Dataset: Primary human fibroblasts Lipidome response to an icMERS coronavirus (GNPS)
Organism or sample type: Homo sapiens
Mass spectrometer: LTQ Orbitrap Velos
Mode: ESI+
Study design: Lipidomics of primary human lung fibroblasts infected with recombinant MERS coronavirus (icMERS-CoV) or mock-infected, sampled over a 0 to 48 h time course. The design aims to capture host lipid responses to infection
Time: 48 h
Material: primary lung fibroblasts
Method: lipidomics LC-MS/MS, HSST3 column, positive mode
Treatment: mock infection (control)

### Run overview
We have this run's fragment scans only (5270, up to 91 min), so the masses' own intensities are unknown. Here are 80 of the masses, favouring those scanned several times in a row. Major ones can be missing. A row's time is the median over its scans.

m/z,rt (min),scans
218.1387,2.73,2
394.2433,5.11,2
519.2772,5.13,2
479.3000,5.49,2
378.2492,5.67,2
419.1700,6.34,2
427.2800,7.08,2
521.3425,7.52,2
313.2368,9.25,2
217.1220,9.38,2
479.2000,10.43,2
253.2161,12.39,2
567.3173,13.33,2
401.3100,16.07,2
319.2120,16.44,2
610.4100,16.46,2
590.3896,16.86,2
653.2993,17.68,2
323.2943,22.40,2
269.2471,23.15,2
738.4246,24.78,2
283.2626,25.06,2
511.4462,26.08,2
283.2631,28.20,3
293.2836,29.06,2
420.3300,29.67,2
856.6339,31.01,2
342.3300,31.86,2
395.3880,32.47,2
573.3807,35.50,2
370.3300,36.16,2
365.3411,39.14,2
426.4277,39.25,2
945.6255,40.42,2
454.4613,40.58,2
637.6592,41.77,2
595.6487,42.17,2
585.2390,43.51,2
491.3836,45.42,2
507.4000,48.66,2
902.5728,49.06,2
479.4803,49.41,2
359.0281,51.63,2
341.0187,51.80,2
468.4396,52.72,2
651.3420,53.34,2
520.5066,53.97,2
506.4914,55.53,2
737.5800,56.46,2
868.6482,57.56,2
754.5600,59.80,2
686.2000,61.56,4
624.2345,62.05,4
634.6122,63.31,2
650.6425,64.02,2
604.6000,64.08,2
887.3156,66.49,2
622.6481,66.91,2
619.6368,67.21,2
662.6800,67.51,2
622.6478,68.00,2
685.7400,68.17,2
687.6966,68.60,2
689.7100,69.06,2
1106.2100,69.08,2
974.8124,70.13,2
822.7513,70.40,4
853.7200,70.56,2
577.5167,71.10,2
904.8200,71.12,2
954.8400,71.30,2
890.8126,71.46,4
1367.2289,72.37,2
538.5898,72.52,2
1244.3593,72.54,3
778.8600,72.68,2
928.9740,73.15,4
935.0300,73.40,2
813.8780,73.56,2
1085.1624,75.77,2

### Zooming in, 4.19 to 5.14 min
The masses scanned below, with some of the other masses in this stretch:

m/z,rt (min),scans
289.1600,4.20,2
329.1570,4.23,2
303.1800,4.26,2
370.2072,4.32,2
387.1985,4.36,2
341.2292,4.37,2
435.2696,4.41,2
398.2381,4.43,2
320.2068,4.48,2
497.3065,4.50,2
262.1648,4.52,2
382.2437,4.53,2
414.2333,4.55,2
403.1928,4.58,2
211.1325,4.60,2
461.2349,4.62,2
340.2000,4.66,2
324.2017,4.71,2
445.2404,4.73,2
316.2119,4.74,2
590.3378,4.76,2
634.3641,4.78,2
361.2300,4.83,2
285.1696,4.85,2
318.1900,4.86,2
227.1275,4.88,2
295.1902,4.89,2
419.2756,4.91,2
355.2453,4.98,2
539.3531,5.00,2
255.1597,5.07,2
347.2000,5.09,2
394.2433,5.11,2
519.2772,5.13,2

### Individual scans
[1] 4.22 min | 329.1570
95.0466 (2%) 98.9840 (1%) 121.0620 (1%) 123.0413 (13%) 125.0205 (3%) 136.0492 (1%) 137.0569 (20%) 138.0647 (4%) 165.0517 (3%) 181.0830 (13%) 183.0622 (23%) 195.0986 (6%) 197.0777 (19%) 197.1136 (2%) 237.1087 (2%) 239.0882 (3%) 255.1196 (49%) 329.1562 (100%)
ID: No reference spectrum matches. Ranked ion formulas (unconfirmed): C14H26NaO7+ 0.11.

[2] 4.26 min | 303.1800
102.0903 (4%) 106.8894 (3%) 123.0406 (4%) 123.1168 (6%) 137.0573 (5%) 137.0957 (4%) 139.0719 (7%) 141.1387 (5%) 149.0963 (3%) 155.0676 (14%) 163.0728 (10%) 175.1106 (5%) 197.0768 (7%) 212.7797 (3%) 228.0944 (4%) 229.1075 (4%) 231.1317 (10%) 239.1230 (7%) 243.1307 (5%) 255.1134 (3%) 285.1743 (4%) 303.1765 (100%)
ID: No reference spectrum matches. Formula: undetermined. Losses from the precursor: C6H12O6 to 123.1168. Fragments with one fitting formula: 141.1387 C8H17N2+, 123.1168 C9H15+.

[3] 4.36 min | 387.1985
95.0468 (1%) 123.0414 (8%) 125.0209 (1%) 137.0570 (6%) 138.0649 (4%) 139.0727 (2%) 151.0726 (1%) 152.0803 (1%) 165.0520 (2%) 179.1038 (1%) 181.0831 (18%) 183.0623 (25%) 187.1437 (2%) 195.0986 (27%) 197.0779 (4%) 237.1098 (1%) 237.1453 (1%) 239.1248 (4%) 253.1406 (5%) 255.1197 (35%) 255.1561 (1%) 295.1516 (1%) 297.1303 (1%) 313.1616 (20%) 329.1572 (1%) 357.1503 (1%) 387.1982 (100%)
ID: Fragments: 255.1197 C11H20NaO5+, 195.0986 C9H16NaO3+, 183.0623 C7H12NaO4+. Ion C17H32NaO8+, likely [M+Na]+ of C17H32O8; structure open. Estimated probability 0.86.

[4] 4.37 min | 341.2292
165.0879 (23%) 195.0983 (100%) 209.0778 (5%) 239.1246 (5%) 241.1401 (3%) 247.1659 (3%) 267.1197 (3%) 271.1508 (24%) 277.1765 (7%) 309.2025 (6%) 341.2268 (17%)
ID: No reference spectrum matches. Formula: undetermined.

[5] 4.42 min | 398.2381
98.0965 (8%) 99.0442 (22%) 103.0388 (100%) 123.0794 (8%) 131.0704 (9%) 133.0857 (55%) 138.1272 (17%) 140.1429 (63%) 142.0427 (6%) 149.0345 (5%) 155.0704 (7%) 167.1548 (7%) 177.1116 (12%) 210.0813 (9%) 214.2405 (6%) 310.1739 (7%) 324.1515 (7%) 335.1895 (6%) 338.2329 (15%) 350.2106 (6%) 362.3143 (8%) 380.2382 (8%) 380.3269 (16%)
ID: Ion formula probably C17H36NO9+. Another ion of the same compound would help confirm this. Estimated probability 0.61.

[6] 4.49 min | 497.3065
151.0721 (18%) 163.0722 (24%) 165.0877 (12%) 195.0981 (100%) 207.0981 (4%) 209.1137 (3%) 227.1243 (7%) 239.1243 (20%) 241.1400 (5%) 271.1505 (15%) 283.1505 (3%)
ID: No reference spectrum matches. Ranked ion formulas (unconfirmed): C25H46NaO8+ 0.15.

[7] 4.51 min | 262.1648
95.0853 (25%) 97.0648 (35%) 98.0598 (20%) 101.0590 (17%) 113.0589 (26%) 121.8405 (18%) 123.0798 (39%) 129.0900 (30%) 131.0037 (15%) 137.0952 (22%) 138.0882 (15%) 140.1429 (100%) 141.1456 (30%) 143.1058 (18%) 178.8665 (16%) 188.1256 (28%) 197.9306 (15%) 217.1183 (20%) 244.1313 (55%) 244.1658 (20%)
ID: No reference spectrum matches. Ranked ion formulas (unconfirmed): C12H24NO5+ 0.37. Fragments with one fitting formula: 140.1429 C9H18N+, 95.0853 C7H11+.

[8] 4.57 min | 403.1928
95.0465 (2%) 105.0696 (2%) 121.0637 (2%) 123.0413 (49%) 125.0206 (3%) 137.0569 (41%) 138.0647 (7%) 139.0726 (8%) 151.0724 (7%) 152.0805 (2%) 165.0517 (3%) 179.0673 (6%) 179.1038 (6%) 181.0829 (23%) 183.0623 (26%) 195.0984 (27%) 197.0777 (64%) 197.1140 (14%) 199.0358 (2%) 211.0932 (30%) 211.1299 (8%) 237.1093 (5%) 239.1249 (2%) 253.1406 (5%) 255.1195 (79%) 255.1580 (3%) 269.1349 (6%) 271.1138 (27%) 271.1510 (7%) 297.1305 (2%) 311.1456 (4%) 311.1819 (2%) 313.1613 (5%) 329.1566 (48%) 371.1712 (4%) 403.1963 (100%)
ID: Assigned ions: 271.1138 C11H20NaO6+, 255.1195 C11H20NaO5+, 211.0932 C9H16NaO4+, 197.0777 C8H14NaO4+, 137.0569 C6H10NaO2+, 123.0413 C5H8NaO2+. Ion C17H32NaO9+, likely [M+Na]+ of C17H32O9; structure open. Estimated probability 0.78.

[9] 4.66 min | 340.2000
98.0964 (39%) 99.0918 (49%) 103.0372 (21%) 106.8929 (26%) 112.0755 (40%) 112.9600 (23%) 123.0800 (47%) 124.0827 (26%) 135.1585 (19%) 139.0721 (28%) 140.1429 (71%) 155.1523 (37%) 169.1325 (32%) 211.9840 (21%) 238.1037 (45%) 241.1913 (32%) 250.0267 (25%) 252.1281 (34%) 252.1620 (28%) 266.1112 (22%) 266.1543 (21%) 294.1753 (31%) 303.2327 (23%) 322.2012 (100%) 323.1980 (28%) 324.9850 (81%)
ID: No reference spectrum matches. Formula: undetermined. Fragments with one fitting formula: 140.1429 C9H18N+, 99.0918 C5H11N2+, 98.0964 C6H12N+.

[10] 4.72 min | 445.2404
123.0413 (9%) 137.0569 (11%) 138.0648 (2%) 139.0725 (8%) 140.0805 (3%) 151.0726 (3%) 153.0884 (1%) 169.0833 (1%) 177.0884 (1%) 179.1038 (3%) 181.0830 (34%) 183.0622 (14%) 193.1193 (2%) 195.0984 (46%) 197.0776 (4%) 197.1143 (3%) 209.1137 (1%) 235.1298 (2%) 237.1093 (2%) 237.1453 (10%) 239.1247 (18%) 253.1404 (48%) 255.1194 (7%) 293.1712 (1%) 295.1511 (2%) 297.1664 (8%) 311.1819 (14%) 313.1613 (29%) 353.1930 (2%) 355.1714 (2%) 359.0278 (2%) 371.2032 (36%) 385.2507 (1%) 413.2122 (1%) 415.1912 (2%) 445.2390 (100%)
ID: Fragment formulas: 253.1404 C12H22NaO4+, 195.0984 C9H16NaO3+, 181.0830 C8H14NaO3+. Ion formula probably C20H38NaO9+. Estimated probability 0.69.

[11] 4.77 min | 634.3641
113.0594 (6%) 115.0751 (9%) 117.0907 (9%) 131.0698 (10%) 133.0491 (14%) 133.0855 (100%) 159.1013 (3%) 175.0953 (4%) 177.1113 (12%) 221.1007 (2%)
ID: Peaks explained: 177.1113 C8H17O4+, 133.0855 C6H13O3+, 133.0491 C5H9O4+, 131.0698 C6H11O3+. Ion C27H56NO15+, likely [M+NH4]+ of C27H52O15; structure open. Estimated probability 0.88.
Chance of each structure for C27H52O15 [M+NH4]+: 0.09 C=COCCOCCOCCOCCOCCOCCOCCOCCOCCOCCOCCOCCOC(=O)O (in silico); 0.03 CC(=O)OCCOCCOCCOCCOCCOCCOCCOCCOCCOCCOCCOCCC(=O)O; 0.03 C=COC(=O)OCCOCCOCCOCCOCCOCCOCCOCCOCCOCCOCCOCCO (in silico); 0.85 something else

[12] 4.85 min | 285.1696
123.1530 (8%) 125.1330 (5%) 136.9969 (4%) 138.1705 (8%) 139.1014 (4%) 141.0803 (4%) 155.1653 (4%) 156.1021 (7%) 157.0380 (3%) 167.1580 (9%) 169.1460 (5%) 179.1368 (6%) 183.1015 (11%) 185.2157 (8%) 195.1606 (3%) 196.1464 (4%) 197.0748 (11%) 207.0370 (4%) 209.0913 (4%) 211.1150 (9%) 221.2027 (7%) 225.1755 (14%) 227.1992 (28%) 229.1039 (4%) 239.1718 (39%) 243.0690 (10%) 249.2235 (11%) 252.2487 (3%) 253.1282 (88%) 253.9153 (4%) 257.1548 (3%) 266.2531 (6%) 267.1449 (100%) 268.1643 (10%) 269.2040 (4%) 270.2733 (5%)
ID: Ion formula probably C15H25O5+. Another ion of the same compound would help confirm this. Much of the strong signal is not assigned to this ion.

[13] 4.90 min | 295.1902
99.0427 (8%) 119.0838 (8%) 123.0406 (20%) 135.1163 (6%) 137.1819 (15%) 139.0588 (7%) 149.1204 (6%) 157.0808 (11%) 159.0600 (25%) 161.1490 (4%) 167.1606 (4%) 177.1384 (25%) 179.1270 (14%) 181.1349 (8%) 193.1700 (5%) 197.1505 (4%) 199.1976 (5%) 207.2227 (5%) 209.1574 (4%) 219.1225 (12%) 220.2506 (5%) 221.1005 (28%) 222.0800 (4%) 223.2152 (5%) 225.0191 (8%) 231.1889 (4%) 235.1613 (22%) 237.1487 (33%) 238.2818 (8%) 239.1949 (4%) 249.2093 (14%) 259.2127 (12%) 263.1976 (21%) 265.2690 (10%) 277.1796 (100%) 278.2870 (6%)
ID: Ion C17H27O4+, likely [M+H]+ of C17H26O4; structure open. Much of the strong signal is not assigned to this ion.

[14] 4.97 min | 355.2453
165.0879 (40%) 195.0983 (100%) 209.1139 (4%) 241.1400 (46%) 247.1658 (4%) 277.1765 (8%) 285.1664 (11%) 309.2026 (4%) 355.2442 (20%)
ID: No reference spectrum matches. Ranked ion formulas (unconfirmed): C18H36NaO5+ 0.08.

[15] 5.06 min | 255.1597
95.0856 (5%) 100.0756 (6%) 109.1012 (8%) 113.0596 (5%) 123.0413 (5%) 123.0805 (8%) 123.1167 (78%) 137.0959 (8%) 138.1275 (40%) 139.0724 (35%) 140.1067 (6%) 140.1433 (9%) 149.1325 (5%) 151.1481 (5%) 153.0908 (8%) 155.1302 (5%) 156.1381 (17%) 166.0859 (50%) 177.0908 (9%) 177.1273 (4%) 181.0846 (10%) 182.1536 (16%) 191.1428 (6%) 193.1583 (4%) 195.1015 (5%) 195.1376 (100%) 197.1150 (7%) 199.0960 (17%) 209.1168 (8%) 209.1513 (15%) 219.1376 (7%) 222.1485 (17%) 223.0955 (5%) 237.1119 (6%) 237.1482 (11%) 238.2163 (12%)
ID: Fragment formulas: 195.1376 C12H19O2+, 123.1167 C9H15+. Ion formula probably C14H23O4+. Estimated probability 0.63.

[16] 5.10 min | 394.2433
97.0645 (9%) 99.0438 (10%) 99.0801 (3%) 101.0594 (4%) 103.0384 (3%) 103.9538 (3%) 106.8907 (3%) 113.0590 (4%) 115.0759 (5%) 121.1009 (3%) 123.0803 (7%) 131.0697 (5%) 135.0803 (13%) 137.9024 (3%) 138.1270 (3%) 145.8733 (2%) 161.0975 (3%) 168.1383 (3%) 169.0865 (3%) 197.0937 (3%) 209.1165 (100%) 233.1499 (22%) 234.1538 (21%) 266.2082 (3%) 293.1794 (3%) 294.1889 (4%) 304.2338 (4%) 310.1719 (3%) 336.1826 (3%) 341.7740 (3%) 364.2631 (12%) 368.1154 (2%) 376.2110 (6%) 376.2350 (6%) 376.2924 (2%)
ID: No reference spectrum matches. Formula: undetermined. Fragments with one fitting formula: 115.0759 C6H11O2+.

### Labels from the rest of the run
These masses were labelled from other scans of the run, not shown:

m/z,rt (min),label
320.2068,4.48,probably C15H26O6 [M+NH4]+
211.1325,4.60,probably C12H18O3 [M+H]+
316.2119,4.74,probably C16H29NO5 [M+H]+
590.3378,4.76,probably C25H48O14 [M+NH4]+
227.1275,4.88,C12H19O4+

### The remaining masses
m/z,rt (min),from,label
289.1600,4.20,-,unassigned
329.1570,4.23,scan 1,unassigned
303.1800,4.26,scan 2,unassigned
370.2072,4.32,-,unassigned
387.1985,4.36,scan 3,probably C17H32O8 [M+Na]+
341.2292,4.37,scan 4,unassigned
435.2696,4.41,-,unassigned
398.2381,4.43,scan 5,tentatively C17H36NO9+
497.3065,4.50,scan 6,unassigned
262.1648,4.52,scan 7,unassigned
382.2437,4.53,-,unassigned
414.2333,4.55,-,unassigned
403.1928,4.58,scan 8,probably C17H32O9 [M+Na]+
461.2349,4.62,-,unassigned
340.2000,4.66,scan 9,unassigned
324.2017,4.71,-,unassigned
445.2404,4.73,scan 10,tentatively C20H38NaO9+
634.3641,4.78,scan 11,probably C27H52O15 [M+NH4]+
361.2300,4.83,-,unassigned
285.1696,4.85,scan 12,tentatively C15H25O5+ (the spectrum may be mixed)
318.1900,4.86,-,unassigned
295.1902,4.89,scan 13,probably C17H26O4 [M+H]+ (the spectrum may be mixed)
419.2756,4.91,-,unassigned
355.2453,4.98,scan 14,unassigned
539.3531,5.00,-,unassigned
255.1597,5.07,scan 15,tentatively C14H23O4+
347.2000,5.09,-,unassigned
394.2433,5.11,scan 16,unassigned
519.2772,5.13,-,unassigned